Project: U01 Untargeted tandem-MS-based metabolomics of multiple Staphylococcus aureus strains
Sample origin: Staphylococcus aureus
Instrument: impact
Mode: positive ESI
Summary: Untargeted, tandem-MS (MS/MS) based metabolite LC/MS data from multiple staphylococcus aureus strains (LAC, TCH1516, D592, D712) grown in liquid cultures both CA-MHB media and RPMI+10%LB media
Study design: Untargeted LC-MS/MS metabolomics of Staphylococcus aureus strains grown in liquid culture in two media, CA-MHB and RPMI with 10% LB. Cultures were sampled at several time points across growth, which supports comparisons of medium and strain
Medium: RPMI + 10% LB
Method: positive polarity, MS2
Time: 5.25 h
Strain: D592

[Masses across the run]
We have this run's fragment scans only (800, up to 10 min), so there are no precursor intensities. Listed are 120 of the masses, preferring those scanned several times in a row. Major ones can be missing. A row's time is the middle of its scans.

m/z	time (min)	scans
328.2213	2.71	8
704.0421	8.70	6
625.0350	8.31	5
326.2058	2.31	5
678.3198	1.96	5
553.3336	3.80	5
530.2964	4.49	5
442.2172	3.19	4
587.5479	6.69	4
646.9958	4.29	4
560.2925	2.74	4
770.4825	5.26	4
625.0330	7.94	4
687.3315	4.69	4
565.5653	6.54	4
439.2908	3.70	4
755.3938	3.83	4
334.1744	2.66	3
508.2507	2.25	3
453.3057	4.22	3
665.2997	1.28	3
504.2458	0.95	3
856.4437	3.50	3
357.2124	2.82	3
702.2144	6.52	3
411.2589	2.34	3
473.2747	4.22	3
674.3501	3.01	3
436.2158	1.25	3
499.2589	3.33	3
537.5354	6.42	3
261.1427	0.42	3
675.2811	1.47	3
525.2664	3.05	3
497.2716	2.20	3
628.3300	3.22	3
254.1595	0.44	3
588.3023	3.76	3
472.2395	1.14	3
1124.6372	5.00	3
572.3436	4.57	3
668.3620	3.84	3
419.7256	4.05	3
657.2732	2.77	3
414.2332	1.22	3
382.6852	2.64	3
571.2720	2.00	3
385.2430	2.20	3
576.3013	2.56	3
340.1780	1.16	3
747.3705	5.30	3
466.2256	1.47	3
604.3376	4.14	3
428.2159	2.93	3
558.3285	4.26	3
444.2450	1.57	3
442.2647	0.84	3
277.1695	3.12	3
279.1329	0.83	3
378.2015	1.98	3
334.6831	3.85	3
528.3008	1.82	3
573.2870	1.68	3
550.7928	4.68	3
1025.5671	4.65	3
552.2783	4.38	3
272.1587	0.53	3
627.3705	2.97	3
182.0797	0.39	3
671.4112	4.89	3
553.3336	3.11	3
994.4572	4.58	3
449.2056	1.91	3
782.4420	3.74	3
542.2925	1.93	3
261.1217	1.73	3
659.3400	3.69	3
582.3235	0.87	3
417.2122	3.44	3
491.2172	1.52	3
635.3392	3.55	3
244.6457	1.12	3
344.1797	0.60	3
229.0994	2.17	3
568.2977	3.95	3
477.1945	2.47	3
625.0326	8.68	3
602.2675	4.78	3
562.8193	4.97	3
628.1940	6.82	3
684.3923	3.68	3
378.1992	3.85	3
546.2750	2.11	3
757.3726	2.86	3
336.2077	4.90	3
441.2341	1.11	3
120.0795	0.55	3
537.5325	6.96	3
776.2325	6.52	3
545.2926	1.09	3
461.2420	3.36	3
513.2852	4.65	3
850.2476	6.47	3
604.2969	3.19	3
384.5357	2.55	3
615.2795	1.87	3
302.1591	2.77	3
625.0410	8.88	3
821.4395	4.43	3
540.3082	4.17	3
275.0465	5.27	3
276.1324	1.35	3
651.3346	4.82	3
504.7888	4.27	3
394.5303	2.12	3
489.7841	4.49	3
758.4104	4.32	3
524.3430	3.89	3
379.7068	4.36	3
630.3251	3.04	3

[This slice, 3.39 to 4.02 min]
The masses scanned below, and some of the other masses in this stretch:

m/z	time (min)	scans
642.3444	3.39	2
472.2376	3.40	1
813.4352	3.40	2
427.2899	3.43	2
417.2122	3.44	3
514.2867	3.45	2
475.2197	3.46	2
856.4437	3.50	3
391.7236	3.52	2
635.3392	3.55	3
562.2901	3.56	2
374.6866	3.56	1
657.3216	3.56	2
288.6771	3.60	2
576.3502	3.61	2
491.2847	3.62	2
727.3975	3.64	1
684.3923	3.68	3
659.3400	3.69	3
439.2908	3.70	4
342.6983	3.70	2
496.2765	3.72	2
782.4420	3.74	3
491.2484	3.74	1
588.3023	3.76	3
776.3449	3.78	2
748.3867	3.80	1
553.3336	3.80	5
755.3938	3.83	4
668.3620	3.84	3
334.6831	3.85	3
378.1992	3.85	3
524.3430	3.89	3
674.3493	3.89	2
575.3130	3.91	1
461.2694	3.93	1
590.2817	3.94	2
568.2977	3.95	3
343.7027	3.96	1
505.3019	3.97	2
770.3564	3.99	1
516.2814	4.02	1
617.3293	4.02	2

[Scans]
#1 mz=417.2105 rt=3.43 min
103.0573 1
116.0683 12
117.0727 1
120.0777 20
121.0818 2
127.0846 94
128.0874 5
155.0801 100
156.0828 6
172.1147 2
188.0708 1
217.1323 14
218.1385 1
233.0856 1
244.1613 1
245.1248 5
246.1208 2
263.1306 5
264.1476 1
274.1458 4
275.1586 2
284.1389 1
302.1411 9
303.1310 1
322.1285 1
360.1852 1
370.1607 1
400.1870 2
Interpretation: Ion C21H29N4O5+, likely [M+H]+ of C21H28N4O5; structure open. Class: Polypeptides.
Peak formulas, by exact mass:
127.0846 C6H11N2O+
155.0801 C7H11N2O2+
217.1323 C13H17N2O+
Chance of each structure for C21H28N4O5 [M+H]+:
NCC(=O)N1CCCC1C(=O)NC(Cc1ccccc1)C(=O)N1CCCC1C(=O)O (in silico): 21%
something else: 79%

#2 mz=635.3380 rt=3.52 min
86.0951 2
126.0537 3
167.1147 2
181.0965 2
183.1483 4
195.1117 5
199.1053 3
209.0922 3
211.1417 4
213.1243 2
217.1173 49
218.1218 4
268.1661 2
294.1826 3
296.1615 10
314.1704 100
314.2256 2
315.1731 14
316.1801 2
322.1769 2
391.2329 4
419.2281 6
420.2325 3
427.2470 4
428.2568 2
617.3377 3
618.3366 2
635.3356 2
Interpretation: Ion C30H47N6O9+, likely [M+H]+ of C30H46N6O9; structure open. Class: Polypeptides.
Peak formulas, by exact mass:
183.1483 C10H19N2O+
195.1117 C10H15N2O2+
314.1704 C14H24N3O5+
635.3356 precursor
Chance of each structure for C30H46N6O9 [M+H]+:
CC(C)CC(NC(=O)C1CCCN1C(=O)C1CCC(=O)N1)C(=O)N1CCCC1C(=O)N1CCCC1C(=O)NC(C(=O)O)C(C)O (in silico): 13%
CCC(C)C(NC(=O)C1CCCN1C(=O)C1CCC(=O)N1)C(=O)N1CCCC1C(=O)N1CCCC1C(=O)NC(C(=O)O)C(C)O (in silico): 3%
something else: 84%

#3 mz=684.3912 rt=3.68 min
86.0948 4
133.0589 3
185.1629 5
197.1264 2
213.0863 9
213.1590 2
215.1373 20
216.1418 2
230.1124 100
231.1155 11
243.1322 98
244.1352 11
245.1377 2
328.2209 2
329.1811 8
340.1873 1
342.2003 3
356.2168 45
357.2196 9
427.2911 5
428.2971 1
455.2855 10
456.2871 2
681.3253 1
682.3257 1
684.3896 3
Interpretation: Ion C31H54N7O10+, likely [M+H]+ of C31H53N7O10; structure open. Class: Carboxylic acids and derivatives.
Peak formulas, by exact mass:
86.0948 C5H12N+
185.1629 C10H21N2O+
215.1373 C10H19N2O3+
684.3896 precursor

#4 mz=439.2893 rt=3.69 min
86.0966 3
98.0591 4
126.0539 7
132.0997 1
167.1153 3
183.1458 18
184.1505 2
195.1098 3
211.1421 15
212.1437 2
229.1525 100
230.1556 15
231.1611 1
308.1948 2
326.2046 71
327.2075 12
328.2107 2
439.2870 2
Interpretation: Ion C22H39N4O5+, likely [M+H]+ of C22H38N4O5; structure open. Class: Polypeptides.
Peak formulas, by exact mass:
98.0591 C5H8NO+
126.0539 C6H8NO2+
211.1421 C11H19N2O2+
229.1525 C11H21N2O3+
326.2046 C16H28N3O4+
439.2870 precursor
Chance of each structure for C22H38N4O5 [M+H]+:
CC(C)CC(N)C(=O)N1CCCC1C(=O)N1CCCC1C(=O)NC(CC(C)C)C(=O)O: 9%
CCC(C)C(N)C(=O)N1CCCC1C(=O)N1CCCC1C(=O)NC(CC(C)C)C(=O)O (in silico): 7%
CCC(C)C(NC(=O)C1CCCN1C(=O)C1CCCN1C(=O)C(N)CC(C)C)C(=O)O (in silico): 4%
CCC(C)C(N)C(=O)N1CCCC1C(=O)N1CCCC1C(=O)NC(C(=O)O)C(C)CC (in silico): 4%
something else: 76%

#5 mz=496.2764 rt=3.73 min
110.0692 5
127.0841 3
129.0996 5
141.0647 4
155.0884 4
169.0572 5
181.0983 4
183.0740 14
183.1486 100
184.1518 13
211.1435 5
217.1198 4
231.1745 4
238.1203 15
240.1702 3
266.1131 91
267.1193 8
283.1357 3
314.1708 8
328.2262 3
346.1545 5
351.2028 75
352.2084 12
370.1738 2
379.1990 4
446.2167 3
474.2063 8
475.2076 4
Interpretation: Ion C23H38N5O7+, likely [M+H]+ of C23H37N5O7; structure open. Class: Polypeptides.
Peak formulas, by exact mass:
183.1486 C10H19N2O+
211.1435 C11H19N2O2+
238.1203 C16H16NO+
266.1131 C12H16N3O4+
Chance of each structure for C23H37N5O7 [M+H]+:
CCC(C)C(NC(=O)C1CCCN1C(=O)CNC(=O)C1CCC(=O)N1)C(=O)NC(C(=O)O)C(C)C (in silico): 15%
CC(C)CC(NC(=O)C1CCCN1C(=O)CNC(=O)C1CCC(=O)N1)C(=O)NC(C(=O)O)C(C)C (in silico): 4%
something else: 81%

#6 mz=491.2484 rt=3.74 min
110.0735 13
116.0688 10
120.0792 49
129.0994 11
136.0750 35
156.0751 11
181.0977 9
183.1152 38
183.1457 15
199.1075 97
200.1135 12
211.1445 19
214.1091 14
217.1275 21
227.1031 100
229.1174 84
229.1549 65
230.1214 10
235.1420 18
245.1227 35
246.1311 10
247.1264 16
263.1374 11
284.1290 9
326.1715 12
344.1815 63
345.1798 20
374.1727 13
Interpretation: Ion C24H35N4O7+, likely [M+H]+ of C24H34N4O7; structure open. Class: Polypeptides.
Peak formulas, by exact mass:
120.0792 C8H10N+
136.0750 C8H10NO+
156.0751 C6H10N3O2+
181.0977 C9H13N2O2+
183.1152 C14H15+
199.1075 C9H15N2O3+
211.1445 C11H19N2O2+
217.1275 C8H17N4O3+
227.1031 C10H15N2O4+
229.1174 C10H17N2O4+
229.1549 C11H21N2O3+
235.1420 C13H19N2O2+
245.1227 C9H17N4O4+
247.1264 C10H19N2O5+
263.1374 C14H19N2O3+
284.1290 C17H18NO3+
345.1798 C19H25N2O4+
Chance of each structure for C24H34N4O7 [M+H]+:
CC(C)C(NC(=O)C(CCC(=O)O)NC(=O)C1CCCN1C(=O)C(N)Cc1ccccc1)C(=O)O (in silico): 23%
something else: 77%

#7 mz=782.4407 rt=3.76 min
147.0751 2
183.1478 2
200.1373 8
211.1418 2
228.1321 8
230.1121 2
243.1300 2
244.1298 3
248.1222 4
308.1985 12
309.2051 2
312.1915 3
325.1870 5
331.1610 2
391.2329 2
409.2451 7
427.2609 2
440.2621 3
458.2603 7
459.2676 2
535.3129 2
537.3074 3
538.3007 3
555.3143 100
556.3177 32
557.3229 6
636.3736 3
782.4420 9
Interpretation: [M+H]+ of C35H59N9O11; a weak lead is CCC(C)C(NC(=O)C(N)CC(N)=O)C(=O)N1CCCC1C(=O)N1CCCC1C(=O)NC(CC(C)C)C(=O)NC(C(=O)NC(CCC(N)=O)C(=O)O)C(C)O or something close to it. Class: Polypeptides.
Peak formulas, by exact mass:
308.1985 C21H26NO+
782.4420 precursor
Chance of each structure for C35H59N9O11 [M+H]+:
CCC(C)C(NC(=O)C(N)CC(N)=O)C(=O)N1CCCC1C(=O)N1CCCC1C(=O)NC(CC(C)C)C(=O)NC(C(=O)NC(CCC(N)=O)C(=O)O)C(C)O: 26%
something else: 74%

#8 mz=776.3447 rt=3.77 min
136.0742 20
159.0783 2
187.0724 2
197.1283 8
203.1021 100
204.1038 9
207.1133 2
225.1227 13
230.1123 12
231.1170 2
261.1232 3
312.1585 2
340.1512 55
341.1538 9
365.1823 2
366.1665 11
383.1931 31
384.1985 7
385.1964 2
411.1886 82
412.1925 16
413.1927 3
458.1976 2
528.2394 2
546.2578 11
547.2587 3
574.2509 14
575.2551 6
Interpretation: Ion C35H50N7O13+, likely [M+H]+ of C35H49N7O13; structure open. Class: Polypeptides.
Peak formulas, by exact mass:
136.0742 C8H10NO+
197.1283 C10H17N2O2+
225.1227 C11H17N2O3+
Chance of each structure for C35H49N7O13 [M+H]+:
CC(C)CC(NC(=O)C1CCC(=O)N1)C(=O)NC(CC(=O)O)C(=O)NC(C)C(=O)NC(Cc1ccc(O)cc1)C(=O)N1CCCC1C(=O)NC(CO)C(=O)O (in silico): 10%
something else: 90%

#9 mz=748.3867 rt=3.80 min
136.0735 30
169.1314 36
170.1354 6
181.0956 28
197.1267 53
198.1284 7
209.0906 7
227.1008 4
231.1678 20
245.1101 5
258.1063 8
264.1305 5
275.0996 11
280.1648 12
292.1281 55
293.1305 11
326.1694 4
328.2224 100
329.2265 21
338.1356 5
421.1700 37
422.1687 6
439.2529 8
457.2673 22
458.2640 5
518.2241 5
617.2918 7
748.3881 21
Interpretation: [M+H]+ of C35H53N7O11; a weak lead is CC(C)CC(NC(=O)C(NC(=O)C1CCCN1C(=O)C(CCC(=O)O)NC(=O)C(CCC(N)=O)NC(=O)C(N)Cc1ccc(O)cc1)C(C)C)C(=O)O or something close to it. Class: Carboxylic acids and derivatives.
Peak formulas, by exact mass:
181.0956 C9H13N2O2+
197.1267 C10H17N2O2+
209.0906 C10H13N2O3+
280.1648 C14H22N3O3+
518.2241 C24H32N5O8+
748.3881 precursor

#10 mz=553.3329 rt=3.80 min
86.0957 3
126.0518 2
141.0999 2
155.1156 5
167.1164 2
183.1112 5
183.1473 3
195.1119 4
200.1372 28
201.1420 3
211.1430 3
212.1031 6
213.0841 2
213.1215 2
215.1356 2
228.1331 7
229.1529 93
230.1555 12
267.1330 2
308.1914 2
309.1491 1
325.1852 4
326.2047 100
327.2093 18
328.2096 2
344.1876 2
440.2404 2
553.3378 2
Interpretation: Ion C26H45N6O7+, likely [M+H]+ of C26H44N6O7; structure open. Class: Polypeptides.
Peak formulas, by exact mass:
183.1112 C9H15N2O2+
228.1331 C10H18N3O3+
229.1529 C11H21N2O3+
325.1852 C15H25N4O4+
326.2047 C16H28N3O4+
553.3378 precursor

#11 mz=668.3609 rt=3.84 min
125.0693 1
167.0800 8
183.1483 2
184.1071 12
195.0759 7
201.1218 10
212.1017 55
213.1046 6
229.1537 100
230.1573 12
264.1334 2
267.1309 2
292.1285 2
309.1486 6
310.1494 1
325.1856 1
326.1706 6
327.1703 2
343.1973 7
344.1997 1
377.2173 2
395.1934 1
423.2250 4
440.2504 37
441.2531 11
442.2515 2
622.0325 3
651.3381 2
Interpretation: Ion C30H50N7O10+, likely [M+H]+ of C30H49N7O10; structure open. Class: Peptidomimetics.
Peak formulas, by exact mass:
167.0800 C8H11N2O2+
184.1071 C8H14N3O2+
195.0759 C9H11N2O3+
201.1218 C9H17N2O3+
212.1017 C9H14N3O3+
229.1537 C11H21N2O3+
423.2250 C20H31N4O6+

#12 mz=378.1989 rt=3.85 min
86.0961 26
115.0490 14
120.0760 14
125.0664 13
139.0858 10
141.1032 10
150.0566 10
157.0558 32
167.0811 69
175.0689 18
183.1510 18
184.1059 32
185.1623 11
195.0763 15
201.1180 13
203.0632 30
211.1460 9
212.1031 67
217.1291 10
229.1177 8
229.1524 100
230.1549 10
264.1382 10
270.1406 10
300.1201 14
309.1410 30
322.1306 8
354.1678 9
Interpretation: Probably not a sample metabolite as such: magnesium adduct ion, MgC18H30N2O5+.

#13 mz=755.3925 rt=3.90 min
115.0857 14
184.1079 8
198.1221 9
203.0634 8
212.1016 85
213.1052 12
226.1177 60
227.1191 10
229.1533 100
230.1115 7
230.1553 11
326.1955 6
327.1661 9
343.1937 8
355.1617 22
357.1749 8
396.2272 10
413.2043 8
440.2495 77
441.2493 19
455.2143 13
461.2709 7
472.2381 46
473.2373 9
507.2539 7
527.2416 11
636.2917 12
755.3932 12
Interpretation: Ion C33H55N8O12+, likely [M+H]+ of C33H54N8O12; structure open.
Peak formulas, by exact mass:
115.0857 C5H11N2O+
184.1079 C8H14N3O2+
198.1221 C9H16N3O2+
212.1016 C9H14N3O3+
226.1177 C10H16N3O3+
229.1533 C11H21N2O3+
230.1115 C9H16N3O4+
636.2917 C28H42N7O10+
755.3932 precursor

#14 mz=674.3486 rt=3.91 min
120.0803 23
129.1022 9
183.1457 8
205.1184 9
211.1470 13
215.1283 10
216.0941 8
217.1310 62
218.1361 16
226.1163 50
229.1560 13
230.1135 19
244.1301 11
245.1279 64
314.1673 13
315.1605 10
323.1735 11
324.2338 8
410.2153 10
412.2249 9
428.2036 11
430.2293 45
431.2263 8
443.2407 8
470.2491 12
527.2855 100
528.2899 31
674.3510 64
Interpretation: Likely CC(C)C(NC(=O)C(CO)NC(=O)C(CCC(N)=O)NC(=O)C1CCCN1C(=O)C1CCCN1C(=O)C(N)Cc1ccccc1)C(=O)O or a close isomer (C32H47N7O9, [M+H]+). Class: Polypeptides.
Peak formulas, by exact mass:
120.0803 C8H10N+
129.1022 C6H13N2O+
211.1470 C16H19+
226.1163 C10H16N3O3+
245.1279 C14H17N2O2+
323.1735 C20H23N2O2+
527.2855 C28H39N4O6+
674.3510 precursor

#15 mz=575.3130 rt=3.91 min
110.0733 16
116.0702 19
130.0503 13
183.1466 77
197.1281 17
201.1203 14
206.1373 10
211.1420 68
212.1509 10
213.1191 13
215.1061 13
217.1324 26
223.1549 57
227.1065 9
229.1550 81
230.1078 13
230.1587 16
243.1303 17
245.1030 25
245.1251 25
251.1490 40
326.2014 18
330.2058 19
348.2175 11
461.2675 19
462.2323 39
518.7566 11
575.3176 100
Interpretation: Ion C26H44N6NaO7+, likely [M+Na]+ of C26H44N6O7; structure open. Another ion of the same compound would help confirm this.
Peak formulas, by exact mass:
116.0702 C5H10NO2+
130.0503 C5H8NO3+
183.1466 C8H20N2NaO+
201.1203 C7H18N2NaO3+
215.1061 C14H15O2+
217.1324 C13H17N2O+
223.1549 C11H19N4O+
227.1065 C15H15O2+
330.2058 C20H28NO3+
575.3176 precursor

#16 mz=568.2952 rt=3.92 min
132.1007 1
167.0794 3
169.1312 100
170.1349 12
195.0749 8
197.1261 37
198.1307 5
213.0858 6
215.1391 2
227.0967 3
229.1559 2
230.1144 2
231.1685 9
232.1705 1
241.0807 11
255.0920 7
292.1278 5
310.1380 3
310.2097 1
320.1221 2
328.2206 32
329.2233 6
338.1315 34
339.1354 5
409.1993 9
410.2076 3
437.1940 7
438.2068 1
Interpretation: Ion C26H42N5O9+, likely [M+H]+ of C26H41N5O9; structure open. Class: Polypeptides.
Peak formulas, by exact mass:
195.0749 C9H11N2O3+
213.0858 C9H13N2O4+
231.1685 C11H23N2O3+
241.0807 C10H13N2O5+
292.1278 C14H18N3O4+
328.2206 C16H30N3O4+

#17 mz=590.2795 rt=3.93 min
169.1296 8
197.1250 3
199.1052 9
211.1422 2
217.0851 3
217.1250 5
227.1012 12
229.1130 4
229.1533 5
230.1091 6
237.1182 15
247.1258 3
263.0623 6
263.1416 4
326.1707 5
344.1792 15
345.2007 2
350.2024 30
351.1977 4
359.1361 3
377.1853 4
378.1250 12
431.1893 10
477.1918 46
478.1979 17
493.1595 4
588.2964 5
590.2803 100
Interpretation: Elutes with scan 16, and together they fit one molecule, C26H41N5O9, as [M+H]+ there and [M+Na]+ here. So this ion is probably C26H41N5NaO9+.
Peak formulas, by exact mass:
169.1296 C7H18N2NaO+
217.0851 C13H13O3+
217.1250 C6H18N4NaO3+
359.1361 C17H19N4O5+
590.2803 precursor

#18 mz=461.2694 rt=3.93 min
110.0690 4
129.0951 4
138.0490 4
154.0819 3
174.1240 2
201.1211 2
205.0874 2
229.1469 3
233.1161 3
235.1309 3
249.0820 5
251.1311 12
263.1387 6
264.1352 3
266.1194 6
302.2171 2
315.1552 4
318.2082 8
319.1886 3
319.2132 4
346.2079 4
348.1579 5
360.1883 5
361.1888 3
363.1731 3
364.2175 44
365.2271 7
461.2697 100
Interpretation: Tentative composition C22H38N4NaO5+. A better scan would help confirm this.
Peak formulas, by exact mass:
110.0690 C3H9N3Na+
233.1161 C14H17O3+
249.0820 C10H14N2NaO4+
263.1387 C14H19N2O3+
302.2171 C16H29N3NaO+
364.2175 C17H31N3NaO4+ (loss of C5H7NO)
461.2697 precursor

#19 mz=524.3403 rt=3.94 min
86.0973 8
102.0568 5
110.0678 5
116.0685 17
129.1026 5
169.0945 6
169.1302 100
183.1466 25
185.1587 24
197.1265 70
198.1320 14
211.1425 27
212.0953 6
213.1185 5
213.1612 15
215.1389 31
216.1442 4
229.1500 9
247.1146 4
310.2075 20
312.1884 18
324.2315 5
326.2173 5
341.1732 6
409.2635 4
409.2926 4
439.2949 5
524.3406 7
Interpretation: Ion C26H46N5O6+, likely [M+H]+ of C26H45N5O6; structure open. Class: Polypeptides.
Peak formulas, by exact mass:
86.0973 C5H12N+
129.1026 C6H13N2O+
197.1265 C10H17N2O2+
211.1425 C11H19N2O2+
213.1185 C5H17N4O5+
213.1612 C16H21+
215.1389 C10H19N2O3+
310.2075 C11H28N5O5+
326.2173 C15H28N5O3+
524.3406 precursor
Chance of each structure for C26H45N5O6 [M+H]+:
CC(C)CC(NC(=O)C(N)C(C)C)C(=O)N1CCCC1C(=O)NC(C(=O)N1CCCC1C(=O)O)C(C)C: 45%
CCC(C)C(NC(=O)C(N)C(C)C)C(=O)N1CCCC1C(=O)NC(C(=O)N1CCCC1C(=O)O)C(C)C (in silico): 5%
something else: 50%

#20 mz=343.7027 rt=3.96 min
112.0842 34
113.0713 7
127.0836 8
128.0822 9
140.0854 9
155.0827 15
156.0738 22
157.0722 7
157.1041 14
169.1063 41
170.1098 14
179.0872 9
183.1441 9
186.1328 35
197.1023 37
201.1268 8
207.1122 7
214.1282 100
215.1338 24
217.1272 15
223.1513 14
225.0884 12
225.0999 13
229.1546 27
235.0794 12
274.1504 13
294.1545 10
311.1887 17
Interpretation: Small ions: 113.0713 C5H9N2O+. Formula: undetermined. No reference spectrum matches.

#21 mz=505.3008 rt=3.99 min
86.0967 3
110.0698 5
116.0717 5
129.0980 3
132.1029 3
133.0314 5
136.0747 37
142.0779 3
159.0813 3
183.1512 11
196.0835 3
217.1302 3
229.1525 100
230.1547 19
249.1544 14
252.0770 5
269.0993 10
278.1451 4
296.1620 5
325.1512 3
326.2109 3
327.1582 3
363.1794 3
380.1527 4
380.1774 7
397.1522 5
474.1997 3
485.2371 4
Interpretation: [M+H]+ of C26H40N4O6; a weak lead is CCC(C)C(NC(=O)C1CCCN1C(=O)C(NC(=O)C(N)Cc1ccc(O)cc1)C(C)CC)C(=O)O or something close to it.
Peak formulas, by exact mass:
110.0698 C5H8N3+
136.0747 C8H10NO+
229.1525 C11H21N2O3+
249.1544 C9H21N4O4+
296.1620 C19H22NO2+
380.1774 C18H26N3O6+
Chance of each structure for C26H40N4O6 [M+H]+:
CCC(C)C(NC(=O)C1CCCN1C(=O)C(NC(=O)C(N)Cc1ccc(O)cc1)C(C)CC)C(=O)O: 38%
CCC(C)C(NC(=O)C1CCCN1C(=O)C(CC(C)C)NC(=O)C(N)Cc1ccc(O)cc1)C(=O)O (in silico): 3%
CCC(C)C(NC(=O)C(N)Cc1ccc(O)cc1)C(=O)N1CCCC1C(=O)NC(CC(C)C)C(=O)O (in silico): 3%
something else: 56%

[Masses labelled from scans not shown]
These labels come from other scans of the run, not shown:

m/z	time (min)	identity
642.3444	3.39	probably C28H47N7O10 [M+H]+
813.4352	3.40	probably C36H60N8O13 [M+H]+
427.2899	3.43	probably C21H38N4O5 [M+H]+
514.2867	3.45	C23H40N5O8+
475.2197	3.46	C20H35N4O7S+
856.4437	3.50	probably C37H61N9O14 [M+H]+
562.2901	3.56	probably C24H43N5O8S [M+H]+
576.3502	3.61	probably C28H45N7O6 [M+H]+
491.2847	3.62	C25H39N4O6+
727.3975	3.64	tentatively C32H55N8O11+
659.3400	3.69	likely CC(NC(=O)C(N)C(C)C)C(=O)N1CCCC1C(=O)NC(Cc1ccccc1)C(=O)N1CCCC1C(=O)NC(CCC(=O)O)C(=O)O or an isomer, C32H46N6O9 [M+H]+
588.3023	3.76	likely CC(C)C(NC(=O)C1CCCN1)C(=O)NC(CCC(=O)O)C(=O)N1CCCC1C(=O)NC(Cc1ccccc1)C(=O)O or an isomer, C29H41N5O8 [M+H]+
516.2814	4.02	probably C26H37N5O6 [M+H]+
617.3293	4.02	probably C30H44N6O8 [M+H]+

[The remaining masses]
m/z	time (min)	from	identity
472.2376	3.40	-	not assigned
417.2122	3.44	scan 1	probably C21H28N4O5 [M+H]+
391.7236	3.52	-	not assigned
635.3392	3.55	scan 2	probably C30H46N6O9 [M+H]+
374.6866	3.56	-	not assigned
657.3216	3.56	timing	probably [M+Na]+ of the molecule that gives 635.3392 (C30H46N6O9)
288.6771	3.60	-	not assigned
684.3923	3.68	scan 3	probably C31H53N7O10 [M+H]+
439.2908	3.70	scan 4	probably C22H38N4O5 [M+H]+
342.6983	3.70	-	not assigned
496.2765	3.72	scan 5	probably C23H37N5O7 [M+H]+
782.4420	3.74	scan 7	tentatively CCC(C)C(NC(=O)C(N)CC(N)=O)C(=O)N1CCCC1C(=O)N1CCCC1C(=O)NC(CC(C)C)C(=O)NC(C(=O)NC(CCC(N)=O)C(=O)O)C(C)O or an isomer, C35H59N9O11 [M+H]+
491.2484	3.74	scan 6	probably C24H34N4O7 [M+H]+
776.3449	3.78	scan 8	probably C35H49N7O13 [M+H]+
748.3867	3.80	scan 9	tentatively CC(C)CC(NC(=O)C(NC(=O)C1CCCN1C(=O)C(CCC(=O)O)NC(=O)C(CCC(N)=O)NC(=O)C(N)Cc1ccc(O)cc1)C(C)C)C(=O)O or an isomer, C35H53N7O11 [M+H]+
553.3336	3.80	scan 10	probably C26H44N6O7 [M+H]+
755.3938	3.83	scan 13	probably C33H54N8O12 [M+H]+
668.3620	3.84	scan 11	probably C30H49N7O10 [M+H]+
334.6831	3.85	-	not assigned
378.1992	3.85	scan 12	probably a magnesium adduct ion
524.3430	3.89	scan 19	probably C26H45N5O6 [M+H]+
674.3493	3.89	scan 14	likely CC(C)C(NC(=O)C(CO)NC(=O)C(CCC(N)=O)NC(=O)C1CCCN1C(=O)C1CCCN1C(=O)C(N)Cc1ccccc1)C(=O)O or an isomer, C32H47N7O9 [M+H]+
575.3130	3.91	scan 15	probably C26H44N6O7 [M+Na]+
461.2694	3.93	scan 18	tentatively C22H38N4NaO5+
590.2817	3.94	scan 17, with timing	probably [M+Na]+ of the molecule that gives 568.2977 (C26H41N5O9)
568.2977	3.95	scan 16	probably C26H41N5O9 [M+H]+
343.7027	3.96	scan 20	not assigned
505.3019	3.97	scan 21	tentatively CCC(C)C(NC(=O)C1CCCN1C(=O)C(NC(=O)C(N)Cc1ccc(O)cc1)C(C)CC)C(=O)O or an isomer, C26H40N4O6 [M+H]+
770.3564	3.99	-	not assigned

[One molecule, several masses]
- At 3.55 min, 2 masses probably come from one molecule, C30H46N6O9: 635.3392 [M+H]+ and 657.3216 [M+Na]+.
- At 3.95 min, 2 masses probably come from one molecule, C26H41N5O9: 568.2977 [M+H]+ and 590.2817 [M+Na]+.